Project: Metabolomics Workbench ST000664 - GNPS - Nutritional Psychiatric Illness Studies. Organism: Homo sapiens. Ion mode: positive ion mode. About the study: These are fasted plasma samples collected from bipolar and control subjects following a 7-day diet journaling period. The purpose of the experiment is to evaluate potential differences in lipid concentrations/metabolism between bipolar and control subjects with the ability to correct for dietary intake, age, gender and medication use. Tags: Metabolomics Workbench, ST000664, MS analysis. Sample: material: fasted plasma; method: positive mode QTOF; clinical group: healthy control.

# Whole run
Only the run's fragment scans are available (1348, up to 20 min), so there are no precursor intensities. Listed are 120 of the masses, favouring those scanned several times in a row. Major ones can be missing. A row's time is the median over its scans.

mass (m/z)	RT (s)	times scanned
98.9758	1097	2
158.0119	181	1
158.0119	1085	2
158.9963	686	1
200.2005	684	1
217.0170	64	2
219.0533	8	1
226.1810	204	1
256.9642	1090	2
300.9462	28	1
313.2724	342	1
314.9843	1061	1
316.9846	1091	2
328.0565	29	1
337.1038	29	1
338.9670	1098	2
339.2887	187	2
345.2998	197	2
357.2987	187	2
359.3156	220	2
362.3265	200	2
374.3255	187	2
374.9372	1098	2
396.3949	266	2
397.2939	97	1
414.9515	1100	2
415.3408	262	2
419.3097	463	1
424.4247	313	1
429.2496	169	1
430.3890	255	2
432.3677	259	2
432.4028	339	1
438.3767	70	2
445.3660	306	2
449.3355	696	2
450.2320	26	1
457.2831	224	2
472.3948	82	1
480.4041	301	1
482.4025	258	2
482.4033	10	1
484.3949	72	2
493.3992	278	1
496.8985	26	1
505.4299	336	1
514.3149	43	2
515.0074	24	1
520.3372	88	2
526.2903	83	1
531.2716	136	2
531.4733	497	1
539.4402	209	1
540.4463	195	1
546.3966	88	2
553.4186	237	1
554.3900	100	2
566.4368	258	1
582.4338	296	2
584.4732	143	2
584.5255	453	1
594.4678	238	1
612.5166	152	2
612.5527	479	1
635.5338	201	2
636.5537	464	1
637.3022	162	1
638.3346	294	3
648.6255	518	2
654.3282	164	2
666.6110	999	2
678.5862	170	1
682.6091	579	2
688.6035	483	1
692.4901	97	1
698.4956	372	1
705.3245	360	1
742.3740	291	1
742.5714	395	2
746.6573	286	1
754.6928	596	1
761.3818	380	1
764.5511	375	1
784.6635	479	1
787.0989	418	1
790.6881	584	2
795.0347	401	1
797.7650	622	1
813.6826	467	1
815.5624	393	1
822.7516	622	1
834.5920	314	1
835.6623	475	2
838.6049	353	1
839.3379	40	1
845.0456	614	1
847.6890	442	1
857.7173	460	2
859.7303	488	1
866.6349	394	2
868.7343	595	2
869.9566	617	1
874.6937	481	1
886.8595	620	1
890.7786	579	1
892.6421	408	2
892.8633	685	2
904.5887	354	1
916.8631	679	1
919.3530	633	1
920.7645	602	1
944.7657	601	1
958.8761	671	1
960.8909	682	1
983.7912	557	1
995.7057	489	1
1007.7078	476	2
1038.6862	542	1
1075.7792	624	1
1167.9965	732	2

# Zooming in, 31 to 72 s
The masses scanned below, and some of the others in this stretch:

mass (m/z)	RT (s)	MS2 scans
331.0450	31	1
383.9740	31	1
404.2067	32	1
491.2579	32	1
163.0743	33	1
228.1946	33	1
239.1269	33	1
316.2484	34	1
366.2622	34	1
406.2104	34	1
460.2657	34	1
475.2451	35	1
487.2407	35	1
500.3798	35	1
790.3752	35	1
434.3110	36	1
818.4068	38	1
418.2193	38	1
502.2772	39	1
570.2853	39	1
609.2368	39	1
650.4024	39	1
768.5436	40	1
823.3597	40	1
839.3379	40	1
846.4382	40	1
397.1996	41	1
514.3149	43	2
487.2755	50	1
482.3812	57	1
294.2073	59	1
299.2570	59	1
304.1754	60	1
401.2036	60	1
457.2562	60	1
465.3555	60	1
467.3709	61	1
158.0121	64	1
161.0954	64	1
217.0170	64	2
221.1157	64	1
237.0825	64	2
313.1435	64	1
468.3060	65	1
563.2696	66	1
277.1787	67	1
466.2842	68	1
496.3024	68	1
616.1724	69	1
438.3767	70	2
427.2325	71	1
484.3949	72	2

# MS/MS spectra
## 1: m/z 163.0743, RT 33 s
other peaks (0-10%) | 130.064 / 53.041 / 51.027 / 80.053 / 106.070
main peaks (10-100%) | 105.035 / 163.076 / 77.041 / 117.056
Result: The ion is C10H11O2+. This scan alone may not settle the call. Confidence 0.97.
Chance of each structure: Allyl benzoate, C=CCOC(=O)c1ccccc1 as [M+H]+ 0.28 | Benzoylacetone, CC(=O)CC(=O)c1ccccc1 as [M+H]+ 0.06 | cyclopropyl benzoate, O=C(OC1CC1)c1ccccc1 as [M+H]+ 0.04 | 3-hydroxypropyl benzoate, O=C(OCCCO)c1ccccc1 as [M+H-H2O]+ 0.03 | 2-hydroxypropyl benzoate, CC(O)COC(=O)c1ccccc1 as [M+H-H2O]+ 0.03 | not listed 0.56
Peaks: 105.035 C7H5O+ loss of C3H6O | 163.076 C10H11O2+ precursor

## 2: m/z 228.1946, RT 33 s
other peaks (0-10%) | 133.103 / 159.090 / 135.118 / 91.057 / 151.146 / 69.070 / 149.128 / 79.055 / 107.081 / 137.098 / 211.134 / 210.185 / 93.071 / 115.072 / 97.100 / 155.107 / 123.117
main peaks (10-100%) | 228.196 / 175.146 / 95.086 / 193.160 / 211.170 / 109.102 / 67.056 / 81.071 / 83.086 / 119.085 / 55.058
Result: The ion is C13H26NO2+. Confidence 1.00. Class: Fatty Acyls.
Peaks: 69.070 C5H9+ | 79.055 C6H7+ | 81.071 C6H9+ | 83.086 C6H11+ | 93.071 C7H9+ | 95.086 C7H11+ | 97.100 C7H13+ | 109.102 C8H13+ | 119.085 C9H11+ | 123.117 C9H15+ | 155.107 C9H15O2+ loss of C4H11N | 193.160 C13H21O+ loss of H2O + NH3 | 210.185 C13H24NO+ loss of H2O | 211.170 C13H23O2+ loss of NH3 | 228.196 C13H26NO2+ precursor

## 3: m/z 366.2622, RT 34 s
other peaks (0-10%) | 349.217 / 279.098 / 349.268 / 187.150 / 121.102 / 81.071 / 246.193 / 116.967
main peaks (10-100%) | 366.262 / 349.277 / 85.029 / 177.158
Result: Tentative composition C21H36NO4+.

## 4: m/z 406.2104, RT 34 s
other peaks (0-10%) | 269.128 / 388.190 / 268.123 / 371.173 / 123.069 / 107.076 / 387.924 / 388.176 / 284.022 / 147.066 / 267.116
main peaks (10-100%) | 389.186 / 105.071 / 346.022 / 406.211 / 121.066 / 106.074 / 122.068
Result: Neutral losses: NH3 to 389.186. Formula candidates: C24H28N3O3+, score 0.85. The first would be C24H27N3O3 as [M+H]+. Assuming C24H28N3O3+: assigned product ions: 389.186 C24H25N2O3+, 371.173 C24H23N2O2+, 269.128 C16H17N2O2+, 121.066 C8H9O+, 105.071 C8H9+. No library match.

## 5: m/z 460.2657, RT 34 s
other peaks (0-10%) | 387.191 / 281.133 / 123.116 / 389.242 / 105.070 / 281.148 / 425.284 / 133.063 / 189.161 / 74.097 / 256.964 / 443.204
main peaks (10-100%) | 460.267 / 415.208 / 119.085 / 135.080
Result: Neutral losses: C2H7N to 415.208. Small ions: 105.070 C8H9+. No confident formula. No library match.

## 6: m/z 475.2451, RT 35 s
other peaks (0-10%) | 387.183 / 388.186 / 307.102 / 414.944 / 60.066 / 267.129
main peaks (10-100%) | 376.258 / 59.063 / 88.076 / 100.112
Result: Small ions: 100.112 C6H14N+, 88.076 C4H10NO+. No confident formula. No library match.

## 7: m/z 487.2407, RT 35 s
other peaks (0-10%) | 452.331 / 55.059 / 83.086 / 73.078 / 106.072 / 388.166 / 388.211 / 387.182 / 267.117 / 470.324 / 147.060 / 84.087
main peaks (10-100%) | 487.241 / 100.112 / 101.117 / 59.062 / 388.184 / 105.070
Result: Small ions: 105.070 C8H9+, 100.112 C6H14N+, 83.086 C6H11+. No confident formula. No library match.

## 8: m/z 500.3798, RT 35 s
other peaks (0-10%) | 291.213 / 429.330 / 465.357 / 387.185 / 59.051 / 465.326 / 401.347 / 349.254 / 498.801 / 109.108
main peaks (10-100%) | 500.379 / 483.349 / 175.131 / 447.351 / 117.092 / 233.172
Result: Tentative composition C24H54NO9+. This scan alone may not settle the call.

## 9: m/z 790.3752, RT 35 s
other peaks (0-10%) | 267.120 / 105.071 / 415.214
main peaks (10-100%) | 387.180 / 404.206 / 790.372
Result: Tentative composition C44H56NO12+. This ion alone may not settle the call. Confidence 0.67.
Peaks: 105.071 C8H9+ | 387.180 C22H27O6+ | 404.206 C22H30NO6+ | 790.372 C44H56NO12+ precursor

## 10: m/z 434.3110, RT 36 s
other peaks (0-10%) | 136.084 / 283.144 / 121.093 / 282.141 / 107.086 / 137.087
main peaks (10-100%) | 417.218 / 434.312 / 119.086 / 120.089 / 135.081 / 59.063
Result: Tentative composition C23H40N5O3+. This ion alone may not settle the call.

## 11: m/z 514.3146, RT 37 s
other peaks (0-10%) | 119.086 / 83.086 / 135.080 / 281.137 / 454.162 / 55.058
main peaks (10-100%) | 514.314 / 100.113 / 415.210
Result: Small ions: 119.086 C9H11+, 100.113 C6H14N+, 83.086 C6H11+. Formula candidates: C30H44NO6+, score 0.49. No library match.

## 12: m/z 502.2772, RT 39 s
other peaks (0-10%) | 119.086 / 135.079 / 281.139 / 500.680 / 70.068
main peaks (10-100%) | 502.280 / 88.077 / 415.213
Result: Small ions: 119.086 C9H11+, 88.077 C4H10NO+. Formula candidates: C28H40NO7+, score 0.46. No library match.

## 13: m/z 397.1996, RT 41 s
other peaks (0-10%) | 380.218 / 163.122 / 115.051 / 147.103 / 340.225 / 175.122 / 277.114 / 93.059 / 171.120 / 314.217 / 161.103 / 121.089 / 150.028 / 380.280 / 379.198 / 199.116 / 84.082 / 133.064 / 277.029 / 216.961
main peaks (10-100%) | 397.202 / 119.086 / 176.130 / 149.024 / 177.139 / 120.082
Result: Small ions: 120.082 C8H10N+, 119.086 C9H11+. No confident formula. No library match.

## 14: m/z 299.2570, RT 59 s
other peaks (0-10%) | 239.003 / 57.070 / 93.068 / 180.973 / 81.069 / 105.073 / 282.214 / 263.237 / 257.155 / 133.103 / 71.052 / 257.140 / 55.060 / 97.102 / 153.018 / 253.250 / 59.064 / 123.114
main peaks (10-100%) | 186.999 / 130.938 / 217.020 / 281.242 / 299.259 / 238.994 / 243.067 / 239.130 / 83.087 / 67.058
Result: Tentative composition C18H35O3+. Some main peaks are unassigned, so the spectrum may be mixed.

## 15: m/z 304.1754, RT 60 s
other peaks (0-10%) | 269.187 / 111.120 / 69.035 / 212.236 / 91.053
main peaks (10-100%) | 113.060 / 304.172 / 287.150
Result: [M+NH4]+ of C14H22O6, probably C=C(C)C(=O)OCCOCCOCCOC(=O)C(=C)C. Confidence 0.79. Class: Carboxylic acids and derivatives.
Chance of each structure for C14H22O6 [M+NH4]+: C=C(C)C(=O)OCCOCCOCCOC(=O)C(=C)C 0.79 | not listed 0.21
Peaks: 69.035 C4H5O+ from *C(=O)C(=C)C | 113.060 C6H9O2+ from *CCOC(=O)C(=C)C | 287.150 C14H23O6+ loss of NH3

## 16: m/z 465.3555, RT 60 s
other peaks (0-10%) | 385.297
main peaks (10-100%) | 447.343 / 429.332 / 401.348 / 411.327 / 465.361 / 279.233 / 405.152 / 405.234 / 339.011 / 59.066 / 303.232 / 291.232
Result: Tentative composition C28H49O5+. This scan alone may not settle the call.

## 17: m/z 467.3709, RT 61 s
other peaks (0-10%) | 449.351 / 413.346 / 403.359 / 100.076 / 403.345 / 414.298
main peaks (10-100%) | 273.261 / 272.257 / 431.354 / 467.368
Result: Tentative composition C28H51O5+. This scan alone may not settle the call.

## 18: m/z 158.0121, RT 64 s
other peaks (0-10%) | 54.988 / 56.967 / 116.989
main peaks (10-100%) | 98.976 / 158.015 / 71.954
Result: Reads as inorganic or metal-containing ion. Confidence 0.80.

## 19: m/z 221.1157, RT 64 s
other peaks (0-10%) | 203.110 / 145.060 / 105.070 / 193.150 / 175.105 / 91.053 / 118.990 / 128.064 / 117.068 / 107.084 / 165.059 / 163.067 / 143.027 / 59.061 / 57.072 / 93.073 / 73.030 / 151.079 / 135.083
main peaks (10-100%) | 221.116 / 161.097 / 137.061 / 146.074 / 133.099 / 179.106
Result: The ion is C13H17O3+. This scan alone may not settle the call. Confidence 0.92.
Peaks: 91.053 C7H7+ | 105.070 C8H9+ | 137.061 C8H9O2+ loss of C5H8O | 161.097 C11H13O+ loss of C2H4O2 | 179.106 C11H15O2+ loss of C2H2O | 221.116 C13H17O3+ precursor

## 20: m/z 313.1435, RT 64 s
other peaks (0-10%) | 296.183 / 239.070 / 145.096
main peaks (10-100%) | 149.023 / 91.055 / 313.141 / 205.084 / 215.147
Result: [M+H]+ of C19H20O4; probably Benzyl butyl phthalate, CCCCOC(=O)c1ccccc1C(=O)OCc1ccccc1 or a near isomer. Confidence 0.81. Class: Benzene and substituted derivatives.
Chance of each structure for C19H20O4 [M+H]+: Benzyl butyl phthalate, CCCCOC(=O)c1ccccc1C(=O)OCc1ccccc1 0.46 | not listed 0.54
Peaks: 91.055 C7H7+ | 149.023 C8H5O3+ | 239.070 C15H11O3+ loss of C4H10O | 313.141 C19H21O4+ precursor

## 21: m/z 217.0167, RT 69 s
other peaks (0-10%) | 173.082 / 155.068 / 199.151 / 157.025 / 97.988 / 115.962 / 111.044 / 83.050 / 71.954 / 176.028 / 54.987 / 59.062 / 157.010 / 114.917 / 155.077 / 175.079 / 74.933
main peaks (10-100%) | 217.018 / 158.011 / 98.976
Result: Probably not a sample metabolite as such: iron adduct ion, FeC10H11NO+. Confidence 0.55.

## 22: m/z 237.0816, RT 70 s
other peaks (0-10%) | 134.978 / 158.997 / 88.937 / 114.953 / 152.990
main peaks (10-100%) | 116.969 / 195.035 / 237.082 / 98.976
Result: Reads as inorganic or metal-containing ion. Confidence 0.93.

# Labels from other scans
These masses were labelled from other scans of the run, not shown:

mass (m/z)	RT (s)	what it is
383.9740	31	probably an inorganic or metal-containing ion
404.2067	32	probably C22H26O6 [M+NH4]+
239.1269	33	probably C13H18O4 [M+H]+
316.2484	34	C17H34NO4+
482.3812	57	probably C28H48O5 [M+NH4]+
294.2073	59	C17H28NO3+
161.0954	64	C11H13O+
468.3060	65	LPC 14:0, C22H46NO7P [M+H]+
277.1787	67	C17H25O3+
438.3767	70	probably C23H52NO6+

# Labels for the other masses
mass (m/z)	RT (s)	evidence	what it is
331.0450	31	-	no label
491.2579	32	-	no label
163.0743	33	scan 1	probably C10H11O2+
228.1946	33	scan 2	C13H26NO2+
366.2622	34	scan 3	tentatively C21H36NO4+
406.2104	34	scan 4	no label
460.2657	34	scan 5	no label
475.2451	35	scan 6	no label
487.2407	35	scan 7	no label
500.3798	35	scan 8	tentatively C24H54NO9+
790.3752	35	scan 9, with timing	probably [2M+NH4]+ of the molecule that gives 404.2067 (C22H26O6)
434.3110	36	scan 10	tentatively C23H40N5O3+
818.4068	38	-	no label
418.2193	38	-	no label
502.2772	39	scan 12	no label
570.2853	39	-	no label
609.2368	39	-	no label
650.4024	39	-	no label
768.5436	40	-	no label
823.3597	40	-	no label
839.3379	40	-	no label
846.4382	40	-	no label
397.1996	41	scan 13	no label
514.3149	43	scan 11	no label
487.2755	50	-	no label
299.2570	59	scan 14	tentatively C18H35O3+ (the spectrum may be mixed)
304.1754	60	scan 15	likely C=C(C)C(=O)OCCOCCOCCOC(=O)C(=C)C, C14H22O6 [M+NH4]+, usually a lab contaminant
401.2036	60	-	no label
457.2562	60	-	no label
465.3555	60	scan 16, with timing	probably [M+H]+ of the molecule that gives 482.3812 (C28H48O5)
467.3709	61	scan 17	tentatively C28H51O5+
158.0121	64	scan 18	probably an inorganic or metal-containing ion
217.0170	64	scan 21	probably an iron adduct ion
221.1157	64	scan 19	probably C13H17O3+
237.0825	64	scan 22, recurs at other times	probably an inorganic or metal-containing ion (perhaps background, or a peak's tail)
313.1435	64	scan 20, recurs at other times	likely Benzyl butyl phthalate or an isomer, C19H20O4 [M+H]+, usually a lab contaminant (perhaps background, or a peak's tail)
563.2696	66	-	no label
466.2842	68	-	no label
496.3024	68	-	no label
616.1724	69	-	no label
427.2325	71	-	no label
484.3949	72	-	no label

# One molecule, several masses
- At 32 s, 2 masses probably come from one molecule, C22H26O6: 404.2067 [M+NH4]+ and 790.3752 [2M+NH4]+.
- At 57 s, 2 masses probably come from one molecule, C28H48O5: 482.3812 [M+NH4]+ and 465.3555 [M+H]+.